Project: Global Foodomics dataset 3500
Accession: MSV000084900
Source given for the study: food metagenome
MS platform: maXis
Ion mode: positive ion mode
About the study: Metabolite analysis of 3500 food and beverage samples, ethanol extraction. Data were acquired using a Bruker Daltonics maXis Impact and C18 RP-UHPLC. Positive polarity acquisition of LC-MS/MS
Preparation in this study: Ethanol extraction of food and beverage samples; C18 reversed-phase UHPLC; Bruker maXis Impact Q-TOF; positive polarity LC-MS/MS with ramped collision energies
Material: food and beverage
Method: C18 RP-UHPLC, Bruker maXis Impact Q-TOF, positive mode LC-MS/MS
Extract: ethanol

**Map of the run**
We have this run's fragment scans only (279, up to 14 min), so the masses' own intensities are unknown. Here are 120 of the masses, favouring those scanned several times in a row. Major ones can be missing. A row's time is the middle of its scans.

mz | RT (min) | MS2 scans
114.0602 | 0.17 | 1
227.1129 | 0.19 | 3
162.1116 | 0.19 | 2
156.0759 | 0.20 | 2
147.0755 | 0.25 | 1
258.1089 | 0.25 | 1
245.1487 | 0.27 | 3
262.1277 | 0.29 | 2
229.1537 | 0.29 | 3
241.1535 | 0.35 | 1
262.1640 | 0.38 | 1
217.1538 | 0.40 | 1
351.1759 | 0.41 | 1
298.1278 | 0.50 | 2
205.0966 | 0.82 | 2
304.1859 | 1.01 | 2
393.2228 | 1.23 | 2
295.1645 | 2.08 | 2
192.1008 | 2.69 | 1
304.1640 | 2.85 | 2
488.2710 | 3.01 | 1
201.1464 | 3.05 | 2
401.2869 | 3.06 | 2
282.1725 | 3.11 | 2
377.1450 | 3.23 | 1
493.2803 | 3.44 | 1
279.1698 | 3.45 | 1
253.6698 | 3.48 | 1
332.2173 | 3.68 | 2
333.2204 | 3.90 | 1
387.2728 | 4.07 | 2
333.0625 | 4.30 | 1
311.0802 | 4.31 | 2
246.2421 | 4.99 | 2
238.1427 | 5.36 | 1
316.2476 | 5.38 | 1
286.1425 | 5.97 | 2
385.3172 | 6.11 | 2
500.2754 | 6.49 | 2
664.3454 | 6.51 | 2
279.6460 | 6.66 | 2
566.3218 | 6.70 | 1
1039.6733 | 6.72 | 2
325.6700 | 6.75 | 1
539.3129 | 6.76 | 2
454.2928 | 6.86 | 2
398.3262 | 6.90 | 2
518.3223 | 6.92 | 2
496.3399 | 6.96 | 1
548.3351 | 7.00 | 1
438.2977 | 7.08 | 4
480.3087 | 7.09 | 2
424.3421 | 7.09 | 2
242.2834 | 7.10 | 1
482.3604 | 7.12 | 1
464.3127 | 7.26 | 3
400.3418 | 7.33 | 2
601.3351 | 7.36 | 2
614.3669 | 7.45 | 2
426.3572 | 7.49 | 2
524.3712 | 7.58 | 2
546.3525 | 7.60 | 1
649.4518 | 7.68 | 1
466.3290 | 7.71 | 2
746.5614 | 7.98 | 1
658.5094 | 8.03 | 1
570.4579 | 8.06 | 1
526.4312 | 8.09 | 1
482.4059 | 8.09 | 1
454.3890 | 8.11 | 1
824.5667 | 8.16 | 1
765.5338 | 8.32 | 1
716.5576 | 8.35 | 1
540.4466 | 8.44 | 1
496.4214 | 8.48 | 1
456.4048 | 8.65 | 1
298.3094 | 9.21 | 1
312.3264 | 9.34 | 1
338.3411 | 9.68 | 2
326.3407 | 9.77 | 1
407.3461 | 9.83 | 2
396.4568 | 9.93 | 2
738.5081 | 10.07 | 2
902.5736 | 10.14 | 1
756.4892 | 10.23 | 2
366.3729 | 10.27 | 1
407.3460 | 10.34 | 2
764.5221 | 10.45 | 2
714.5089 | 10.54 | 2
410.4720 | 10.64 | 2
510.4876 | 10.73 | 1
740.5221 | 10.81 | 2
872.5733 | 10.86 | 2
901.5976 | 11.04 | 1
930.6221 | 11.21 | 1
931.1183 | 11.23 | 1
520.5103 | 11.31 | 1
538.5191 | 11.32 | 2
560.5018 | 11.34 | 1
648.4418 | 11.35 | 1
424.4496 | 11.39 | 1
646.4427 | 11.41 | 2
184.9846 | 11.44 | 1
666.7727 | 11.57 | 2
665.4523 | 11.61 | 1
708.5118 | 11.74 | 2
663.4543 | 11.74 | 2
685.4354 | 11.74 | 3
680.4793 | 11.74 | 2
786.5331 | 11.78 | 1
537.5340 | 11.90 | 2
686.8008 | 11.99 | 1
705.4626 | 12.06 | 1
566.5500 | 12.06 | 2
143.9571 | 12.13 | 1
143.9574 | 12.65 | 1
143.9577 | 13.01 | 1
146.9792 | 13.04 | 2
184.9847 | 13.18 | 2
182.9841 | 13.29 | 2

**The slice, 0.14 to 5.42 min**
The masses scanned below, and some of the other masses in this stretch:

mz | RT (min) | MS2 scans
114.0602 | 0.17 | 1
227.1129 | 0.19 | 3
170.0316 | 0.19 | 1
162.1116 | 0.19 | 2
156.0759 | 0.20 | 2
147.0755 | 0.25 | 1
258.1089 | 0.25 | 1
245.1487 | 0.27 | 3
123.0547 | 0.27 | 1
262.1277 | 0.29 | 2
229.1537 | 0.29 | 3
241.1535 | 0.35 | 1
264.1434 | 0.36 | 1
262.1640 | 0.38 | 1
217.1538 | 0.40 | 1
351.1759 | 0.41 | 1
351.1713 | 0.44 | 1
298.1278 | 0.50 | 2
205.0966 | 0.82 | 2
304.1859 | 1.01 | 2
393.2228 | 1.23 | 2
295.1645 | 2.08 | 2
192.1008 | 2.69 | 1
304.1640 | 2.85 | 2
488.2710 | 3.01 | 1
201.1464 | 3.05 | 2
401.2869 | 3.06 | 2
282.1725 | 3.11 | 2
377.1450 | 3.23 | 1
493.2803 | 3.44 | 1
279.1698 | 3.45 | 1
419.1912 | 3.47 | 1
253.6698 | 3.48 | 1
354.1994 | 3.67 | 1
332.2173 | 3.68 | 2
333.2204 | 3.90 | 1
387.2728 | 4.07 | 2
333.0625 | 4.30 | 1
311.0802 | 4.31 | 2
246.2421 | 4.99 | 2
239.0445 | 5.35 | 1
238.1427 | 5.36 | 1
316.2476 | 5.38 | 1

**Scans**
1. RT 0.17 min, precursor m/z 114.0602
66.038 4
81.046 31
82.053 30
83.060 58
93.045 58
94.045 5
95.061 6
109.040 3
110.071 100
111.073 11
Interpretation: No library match. No confident formula.

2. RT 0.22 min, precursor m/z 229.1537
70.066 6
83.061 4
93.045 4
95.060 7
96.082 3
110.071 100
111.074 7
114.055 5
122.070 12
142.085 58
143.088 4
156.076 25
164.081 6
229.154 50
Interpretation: Best ion formula, uncertain: C11H21N2O3+. This scan alone may not settle the call. Some main peaks are unassigned, so the spectrum may be mixed.

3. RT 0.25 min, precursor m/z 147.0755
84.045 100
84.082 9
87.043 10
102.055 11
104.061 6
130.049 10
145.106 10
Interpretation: Likely Glutamine, NC(=O)CCC(N)C(=O)O (C5H10N2O3, [M+H]+). Class: Carboxylic acids and derivatives.
Fragment ions: 84.045: C4H6NO+ (CH5NO2 lost) | 87.043: C4H7O2+ (CH4N2O lost) | 102.055: C4H8NO2+ (CH3NO lost) | 130.049: C5H8NO3+ (NH3 lost)
Chance of each structure for C5H10N2O3 [M+H]+: 0.88 Glutamine, NC(=O)CCC(N)C(=O)O | 0.12 other

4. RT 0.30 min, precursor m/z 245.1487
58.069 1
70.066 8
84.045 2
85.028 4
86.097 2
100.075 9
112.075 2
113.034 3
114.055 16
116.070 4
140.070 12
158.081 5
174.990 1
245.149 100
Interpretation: Ion C11H21N2O4+, likely [M]+ of C11H21N2O4; structure open. Class: Carboxylic acids and derivatives.
Fragment ions: 84.045: C4H6NO+ | 85.028: C4H5O2+ | 86.097: C5H12N+ | 100.075: C5H10NO+ | 112.075: C6H10NO+ | 113.034: C4H5N2O2+ | 114.055: C5H8NO2+ | 116.070: C5H10NO2+ | 140.070: C7H10NO2+ | 158.081: C7H12NO3+ (C4H9NO lost) | 245.149: precursor
Chance of each structure for C11H21N2O4 [M]+: 0.18 C[N+](C)(C)C(CO)C(=O)N1CCCC1C(=O)O (in silico) | 0.82 other

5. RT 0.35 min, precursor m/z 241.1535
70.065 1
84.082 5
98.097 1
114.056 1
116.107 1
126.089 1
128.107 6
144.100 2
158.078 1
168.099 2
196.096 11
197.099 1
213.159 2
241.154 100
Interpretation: Composition C12H21N2O3+; not identified further.
Fragment ions: 70.065: C4H8N+ | 98.097: C6H12N+ | 116.107: C6H14NO+ | 128.107: C7H14NO+ | 196.096: C10H14NO3+ (C2H7N lost) | 213.159: C11H21N2O2+ (CO lost) | 241.154: precursor

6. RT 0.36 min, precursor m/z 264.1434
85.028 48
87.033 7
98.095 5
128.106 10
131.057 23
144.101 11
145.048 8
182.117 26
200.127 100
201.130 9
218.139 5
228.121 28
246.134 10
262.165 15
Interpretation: CAR 4:0;O2, C11H21NO6, [M+H]+; acylcarnitine by its class-specific fragments. The places of the oxygens and of any double bond are not determined.
Fragment ions: 85.028: C4H5O2+ | 98.095: C6H12N+ | 128.106: C7H14NO+ | 144.101: C7H14NO2+ | 182.117: C10H16NO2+ | 200.127: C10H18NO3+ (CH2O2 + H2O lost) | 218.139: C10H20NO4+ (CH2O2 lost) | 228.121: C11H18NO4+ (2 H2O lost) | 246.134: C11H20NO5+ (H2O lost)

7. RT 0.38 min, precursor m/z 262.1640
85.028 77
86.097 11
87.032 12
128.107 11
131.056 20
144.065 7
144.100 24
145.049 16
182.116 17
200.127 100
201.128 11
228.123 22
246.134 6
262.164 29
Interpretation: Fragments are those of a acylcarnitine. Mass fits CAR 5:0;O, C12H23NO5, as [M+H]+.
Fragment ions: 85.028: C4H5O2+ | 86.097: C5H12N+ | 128.107: C7H14NO+ | 144.065: C6H10NO3+ | 145.049: C6H9O4+ | 200.127: C10H18NO3+ (C2H6O2 lost) | 228.123: C11H18NO4+ | 246.134: C11H20NO5+ (CH4 lost) | 262.164: precursor

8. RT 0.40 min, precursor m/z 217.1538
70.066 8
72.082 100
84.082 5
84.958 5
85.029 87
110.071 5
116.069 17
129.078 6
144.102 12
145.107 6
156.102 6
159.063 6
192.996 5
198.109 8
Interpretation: Best ion formula, uncertain: C10H21N2O3+. This scan alone may not settle the call.

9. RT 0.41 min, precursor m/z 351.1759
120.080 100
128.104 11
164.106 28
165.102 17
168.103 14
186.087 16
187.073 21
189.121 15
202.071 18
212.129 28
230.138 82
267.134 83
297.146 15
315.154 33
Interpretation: Ion C14H27N2O8+, likely [M+H]+ of C14H26N2O8; structure open. This scan alone may not settle the call.
Fragment ions: 120.080: C8H10N+ | 164.106: C10H14NO+ | 165.102: C9H13N2O+ | 202.071: C8H12NO5+ | 212.129: C11H18NO3+ | 230.138: C11H20NO4+ | 267.134: C13H19N2O4+ | 315.154: C14H23N2O6+ (2 H2O lost)

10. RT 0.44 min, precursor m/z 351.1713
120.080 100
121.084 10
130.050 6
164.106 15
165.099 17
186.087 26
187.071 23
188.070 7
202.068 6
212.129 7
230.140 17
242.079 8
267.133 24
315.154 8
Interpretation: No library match. No confident formula. Low-mass fragments fit 130.050 C5H8NO3+, 120.080 C8H10N+. Often a marker: 120.080 (phenylalanine immonium); isomers are possible.

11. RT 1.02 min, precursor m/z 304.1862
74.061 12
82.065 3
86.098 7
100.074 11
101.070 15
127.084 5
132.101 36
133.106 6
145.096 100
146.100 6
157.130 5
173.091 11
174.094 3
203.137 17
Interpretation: Ion C13H26N3O5+, likely [M+H]+ of C13H25N3O5; structure open.
Fragment ions: 101.070: C4H9N2O+ | 132.101: C6H14NO2+ | 145.096: C6H13N2O2+ | 173.091: C7H13N2O3+ | 203.137: C9H19N2O3+
Chance of each structure for C13H25N3O5 [M+H]+: 0.10 Thr-Ala-Leu, CC(C)CC(NC(=O)C(C)NC(=O)C(N)C(C)O)C(=O)O | 0.10 Thr-Ala-Ile, CCC(C)C(NC(=O)C(C)NC(=O)C(N)C(C)O)C(=O)O | 0.80 other

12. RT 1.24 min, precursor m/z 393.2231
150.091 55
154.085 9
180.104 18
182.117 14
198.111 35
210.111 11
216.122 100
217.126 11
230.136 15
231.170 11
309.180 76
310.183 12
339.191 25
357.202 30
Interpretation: Ion C17H33N2O8+, likely [M+H]+ of C17H32N2O8; structure open. Class: Carboxylic acids and derivatives.
Fragment ions: 150.091: C9H12NO+ | 154.085: C8H12NO2+ | 182.117: C10H16NO2+ | 198.111: C10H16NO3+ | 210.111: C11H16NO3+ | 216.122: C10H18NO4+ | 231.170: C11H23N2O3+ | 309.180: C16H25N2O4+ | 339.191: C17H27N2O5+ (3 H2O lost) | 357.202: C17H29N2O6+ (2 H2O lost)

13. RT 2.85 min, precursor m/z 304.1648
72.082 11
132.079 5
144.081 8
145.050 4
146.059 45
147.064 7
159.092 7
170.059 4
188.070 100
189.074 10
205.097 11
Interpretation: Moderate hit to Val-trp, CC(C)C(N)C(=O)NC(Cc1c[nH]c2ccccc12)C(=O)O; C16H21N3O3 as [M+H]+. The formula is firmer than the structure. Belongs to Organic acids and derivatives / Carboxylic acids and derivatives.
Fragment ions: 132.079: C9H10N+ | 144.081: C10H10N+ | 146.059: C9H8NO+ | 159.092: C10H11N2+ | 170.059: C11H8NO+ | 188.070: C11H10NO2+ | 205.097: C11H13N2O2+ (C5H9NO lost)

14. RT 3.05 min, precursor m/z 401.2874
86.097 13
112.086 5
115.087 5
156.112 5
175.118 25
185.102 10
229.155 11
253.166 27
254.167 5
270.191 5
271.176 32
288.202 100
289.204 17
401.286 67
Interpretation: [M+H]+ of C18H36N6O4; probably leucylisoleucylarginine, CCC(C)C(NC(=O)C(N)CC(C)C)C(=O)NC(CCCN=C(N)N)C(=O)O or a near isomer. Class: Polypeptides.
Fragment ions: 86.097: C5H12N+ | 112.086: C5H10N3+ | 115.087: C5H11N2O+ | 156.112: C7H14N3O+ | 175.118: C6H15N4O2+ | 185.102: C7H13N4O2+ | 229.155: C11H21N2O3+ | 253.166: C12H21N4O2+ | 270.191: C12H24N5O2+ | 271.176: C12H23N4O3+ | 288.202: C12H26N5O3+ | 401.286: precursor

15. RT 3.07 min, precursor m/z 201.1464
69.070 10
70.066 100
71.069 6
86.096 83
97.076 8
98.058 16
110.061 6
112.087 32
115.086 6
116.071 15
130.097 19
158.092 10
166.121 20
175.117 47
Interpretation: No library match. No confident formula. Low-mass fragments fit 130.097 C5H12N3O+.

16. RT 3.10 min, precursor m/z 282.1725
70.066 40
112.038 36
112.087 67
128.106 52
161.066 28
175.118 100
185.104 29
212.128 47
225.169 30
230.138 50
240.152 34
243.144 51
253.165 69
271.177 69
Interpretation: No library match. No confident formula. Low-mass fragments fit 70.066 C4H8N+. Often a marker: 70.066 (proline immonium); isomers are possible.

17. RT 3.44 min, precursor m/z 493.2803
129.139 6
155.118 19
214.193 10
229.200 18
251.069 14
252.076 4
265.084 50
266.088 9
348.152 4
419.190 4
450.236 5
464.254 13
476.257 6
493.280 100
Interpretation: [M+H]+ of C28H36N4O4; a weak lead is O=C1C2c3cc(ccc3OC2c2ccc(O)cc2)C2CC(O)=NCCCN1CCCCNCCCN2 or something close to it.
Fragment ions: 129.139: C7H17N2+ | 155.118: C8H15N2O+ | 251.069: C16H11O3+ | 252.076: C14H10N3O2+ | 265.084: C17H13O3+ | 450.236: C26H32N3O4+ (C2H5N lost) | 464.254: C27H34N3O4+ (CH3N lost) | 493.280: precursor
Chance of each structure for C28H36N4O4 [M+H]+: 0.35 O=C1C2c3cc(ccc3OC2c2ccc(O)cc2)C2CC(O)=NCCCN1CCCCNCCCN2 | 0.12 O=C1CC2NCCCNCCCCN(CCCN1)C(=O)C=Cc1ccc(O)c(c1)Oc1ccc2cc1 | 0.11 O=C1CC2NCCCNCCCCN(CCCN1)C(=O)C1c3c(cccc32)OC1c1ccc(O)cc1 | 0.06 O=C1CC2NCCCCNCCCN(CCCN1)C(=O)C1c3cc2ccc3OC1c1ccc(O)cc1 | 0.36 other

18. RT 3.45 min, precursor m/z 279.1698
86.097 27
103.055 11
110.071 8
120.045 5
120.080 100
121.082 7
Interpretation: [M+H]+ of C15H22N2O3; a weak lead is H-Phe-Leu-OH, CC(C)CC(NC(=O)C(N)Cc1ccccc1)C(=O)O or something close to it. Class: Carboxylic acids and derivatives.
Fragment ions: 86.097: C5H12N+ | 120.045: C7H6NO+ | 120.080: C8H10N+

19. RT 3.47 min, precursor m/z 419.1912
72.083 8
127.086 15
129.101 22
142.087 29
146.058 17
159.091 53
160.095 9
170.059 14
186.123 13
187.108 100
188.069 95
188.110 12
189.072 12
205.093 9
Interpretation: [M+H]+ of C20H26N4O6; probably CC(C)C(NC(=O)C(N)CC(=O)O)C(=O)NC(Cc1c[nH]c2ccccc12)C(=O)O or a near isomer. Class: Polypeptides.
Fragment ions: 127.086: C6H11N2O+ | 146.058: C7H6N4+• | 159.091: C10H11N2+ | 170.059: C11H8NO+ | 186.123: C8H16N3O2+ | 187.108: C8H15N2O3+ | 188.069: C11H10NO2+ | 205.093: C6H13N4O4+

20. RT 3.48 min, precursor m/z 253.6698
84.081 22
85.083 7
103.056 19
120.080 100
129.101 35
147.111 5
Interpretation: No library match. No confident formula.

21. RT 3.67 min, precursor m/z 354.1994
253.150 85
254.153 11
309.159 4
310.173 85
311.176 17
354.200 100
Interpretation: Ion C15H29N3NaO5+, likely [M+Na]+ of C15H29N3O5; structure open.
Fragment ions: 253.150: C11H22N2NaO3+ | 310.173: C13H25N3NaO4+ (C2H4O lost) | 354.200: precursor
Chance of each structure for C15H29N3O5 [M+Na]+: 0.07 Thr-Val-Leu, CC(C)CC(NC(=O)C(NC(=O)C(N)C(C)O)C(C)C)C(=O)O | 0.03 COC(=O)C(NC(=O)C(NC(=O)C(N)C(C)O)C(C)C)C(C)C (in silico) | 0.90 other

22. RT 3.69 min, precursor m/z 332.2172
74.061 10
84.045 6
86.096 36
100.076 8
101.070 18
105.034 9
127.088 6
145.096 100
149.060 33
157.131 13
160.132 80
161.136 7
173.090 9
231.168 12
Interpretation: Elutes with scan 21, and together they fit one molecule, C15H29N3O5, as [M+Na]+ there and [M+H]+ here. The ion is then C15H30N3O5+.
Fragment ions: 74.061: C3H8NO+ | 84.045: C4H6NO+ | 86.096: C5H12N+ | 100.076: C5H10NO+ | 101.070: C4H9N2O+ | 105.034: C7H5O+ | 145.096: C6H13N2O2+ | 149.060: C9H9O2+ | 160.132: C8H18NO2+ | 231.168: C11H23N2O3+
Chance of each structure for C15H29N3O5 [M+H]+: 0.13 CCOC(=O)C(CC(C)C)NC(=O)C(C)NC(=O)C(N)C(C)O (in silico) | 0.87 other

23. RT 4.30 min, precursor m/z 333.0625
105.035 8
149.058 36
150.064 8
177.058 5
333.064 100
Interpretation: Likely Sulfadimethoxine, COc1cc(NS(=O)(=O)c2ccc(N)cc2)nc(OC)n1 (C12H14N4O4S, [M+Na]+). Class: Benzene and substituted derivatives. Another ion of the same compound would help confirm this.
Fragment ions: 149.058: C7H7N3O+• | 333.064: precursor

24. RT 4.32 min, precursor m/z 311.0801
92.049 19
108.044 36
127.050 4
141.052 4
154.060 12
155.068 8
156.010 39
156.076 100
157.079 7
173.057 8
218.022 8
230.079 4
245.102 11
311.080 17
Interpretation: Elutes with scan 23, and the two masses fit one molecule, C12H14N4O4S, as [M+Na]+ there and [M+H]+ here. Likely Sulfadimethoxine, COc1cc(NS(=O)(=O)c2ccc(N)cc2)nc(OC)n1 (C12H14N4O4S, [M+H]+). Class: Benzene and substituted derivatives.
Fragment ions: 92.049: C6H6N+ from *c1ccc(N)cc1 | 108.044: C6H6NO+ | 154.060: C6H8N3O2+ from *Nc1cc(OC)nc(OC)n1 | 156.010: C6H6NO2S+ from *S(=O)(=O)c1ccc(N)cc1 | 156.076: C6H10N3O2+ from *Nc1cc(OC)nc(OC)n1 | 218.022: C6H8N3O4S+ from *S(=O)(=O)Nc1cc(OC)nc(OC)n1 | 245.102: C12H13N4O2+ (H2O2S lost) | 311.080: precursor
Chance of each structure for C12H14N4O4S [M+H]+: 0.79 Sulfadimethoxine, COc1cc(NS(=O)(=O)c2ccc(N)cc2)nc(OC)n1 | 0.09 sulphamoprine, COc1cc(OC)nc(NS(=O)(=O)c2ccc(N)cc2)n1 | 0.05 Sulfadoxine, COc1ncnc(NS(=O)(=O)c2ccc(N)cc2)c1OC | 0.07 other

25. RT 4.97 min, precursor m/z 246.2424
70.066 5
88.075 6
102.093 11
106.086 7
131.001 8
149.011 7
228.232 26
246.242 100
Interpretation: Composition C14H32NO2+; not identified further. This scan alone may not settle the call.
Fragment ions: 88.075: C4H10NO+ | 106.086: C4H12NO2+ | 228.232: C14H30NO+ (H2O lost) | 246.242: precursor
Chance of each structure for C14H28O2 [M+NH4]+: 0.29 Myristic acid, CCCCCCCCCCCCCC(=O)O | 0.71 other

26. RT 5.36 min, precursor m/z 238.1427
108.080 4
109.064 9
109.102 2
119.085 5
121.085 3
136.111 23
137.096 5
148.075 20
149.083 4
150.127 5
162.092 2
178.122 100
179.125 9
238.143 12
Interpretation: Ion C13H20NO3+, likely [M+H]+ of C13H19NO3; structure open.
Fragment ions: 109.064: C7H9O+ | 119.085: C9H11+ | 136.111: C9H14N+ | 137.096: C9H13O+ | 148.075: C9H10NO+ (C4H10O2 lost) | 150.127: C10H16N+ (C3H4O3 lost) | 178.122: C11H16NO+ (C2H4O2 lost) | 238.143: precursor

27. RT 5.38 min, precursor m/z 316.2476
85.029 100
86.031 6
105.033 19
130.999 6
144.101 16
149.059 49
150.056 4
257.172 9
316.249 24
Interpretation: acylcarnitine; CAR 10:0; C17H33NO4; [M+H]+.
Fragment ions: 85.029: C4H5O2+ | 105.033: C7H5O+ | 144.101: C7H14NO2+ | 149.059: C9H9O2+ | 257.172: C14H25O4+ (C3H9N lost) | 316.249: precursor

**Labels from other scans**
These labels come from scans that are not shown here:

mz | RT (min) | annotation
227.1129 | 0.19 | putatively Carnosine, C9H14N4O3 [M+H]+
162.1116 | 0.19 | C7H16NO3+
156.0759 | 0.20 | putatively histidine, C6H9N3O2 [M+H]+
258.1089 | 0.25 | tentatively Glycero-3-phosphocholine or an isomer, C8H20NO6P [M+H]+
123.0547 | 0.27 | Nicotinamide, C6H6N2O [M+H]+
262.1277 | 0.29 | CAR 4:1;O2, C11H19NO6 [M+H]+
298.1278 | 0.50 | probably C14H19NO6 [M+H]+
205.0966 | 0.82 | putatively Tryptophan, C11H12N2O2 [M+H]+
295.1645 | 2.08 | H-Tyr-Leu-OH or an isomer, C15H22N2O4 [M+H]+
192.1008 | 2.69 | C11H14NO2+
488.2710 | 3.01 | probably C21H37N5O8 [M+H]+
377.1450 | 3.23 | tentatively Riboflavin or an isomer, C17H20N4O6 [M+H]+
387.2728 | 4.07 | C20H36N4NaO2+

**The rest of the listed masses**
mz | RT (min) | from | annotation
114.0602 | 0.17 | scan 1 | unassigned
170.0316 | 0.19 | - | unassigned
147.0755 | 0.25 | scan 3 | likely Glutamine, C5H10N2O3 [M+H]+
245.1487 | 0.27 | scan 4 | probably C11H21N2O4 [M]+
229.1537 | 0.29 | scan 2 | tentatively C11H21N2O3+ (the spectrum may be mixed)
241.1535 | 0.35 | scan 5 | C12H21N2O3+
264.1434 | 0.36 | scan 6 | CAR 4:0;O2, C11H21NO6 [M+H]+
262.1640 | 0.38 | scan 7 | CAR 5:0;O, C12H23NO5 [M+H]+
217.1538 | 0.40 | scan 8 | tentatively C10H21N2O3+
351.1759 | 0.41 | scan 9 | probably C14H26N2O8 [M+H]+
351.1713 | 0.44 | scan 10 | unassigned
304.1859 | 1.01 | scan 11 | probably C13H25N3O5 [M+H]+
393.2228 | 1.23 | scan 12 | probably C17H32N2O8 [M+H]+
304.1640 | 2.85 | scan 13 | tentatively Val-trp or an isomer, C16H21N3O3 [M+H]+
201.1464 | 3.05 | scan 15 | unassigned
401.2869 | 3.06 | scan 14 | likely leucylisoleucylarginine or an isomer, C18H36N6O4 [M+H]+
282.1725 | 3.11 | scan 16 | unassigned
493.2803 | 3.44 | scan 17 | tentatively O=C1C2c3cc(ccc3OC2c2ccc(O)cc2)C2CC(O)=NCCCN1CCCCNCCCN2 or an isomer, C28H36N4O4 [M+H]+
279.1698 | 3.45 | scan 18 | tentatively H-Phe-Leu-OH or an isomer, C15H22N2O3 [M+H]+
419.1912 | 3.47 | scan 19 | likely CC(C)C(NC(=O)C(N)CC(=O)O)C(=O)NC(Cc1c[nH]c2ccccc12)C(=O)O or an isomer, C20H26N4O6 [M+H]+
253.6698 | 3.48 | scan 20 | unassigned
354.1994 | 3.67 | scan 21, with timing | probably [M+Na]+ of the molecule that gives 332.2173 (C15H29N3O5)
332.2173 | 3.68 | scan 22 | probably C15H29N3O5 [M+H]+
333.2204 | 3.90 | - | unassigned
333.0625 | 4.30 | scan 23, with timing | probably [M+Na]+ of the molecule that gives 311.0802 (likely Sulfadimethoxine), often an added standard
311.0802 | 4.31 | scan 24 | likely Sulfadimethoxine, C12H14N4O4S [M+H]+, often an added standard
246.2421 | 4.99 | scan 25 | probably C14H32NO2+
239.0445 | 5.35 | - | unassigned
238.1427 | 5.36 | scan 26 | probably C13H19NO3 [M+H]+
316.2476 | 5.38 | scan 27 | CAR 10:0, C17H33NO4 [M+H]+

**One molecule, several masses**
- At 3.68 min, 2 masses probably come from one molecule, C15H29N3O5: 332.2173 [M+H]+ and 354.1994 [M+Na]+.
- At 4.31 min, 2 masses probably come from one molecule, likely Sulfadimethoxine (C12H14N4O4S), often an added standard: 311.0802 [M+H]+ and 333.0625 [M+Na]+.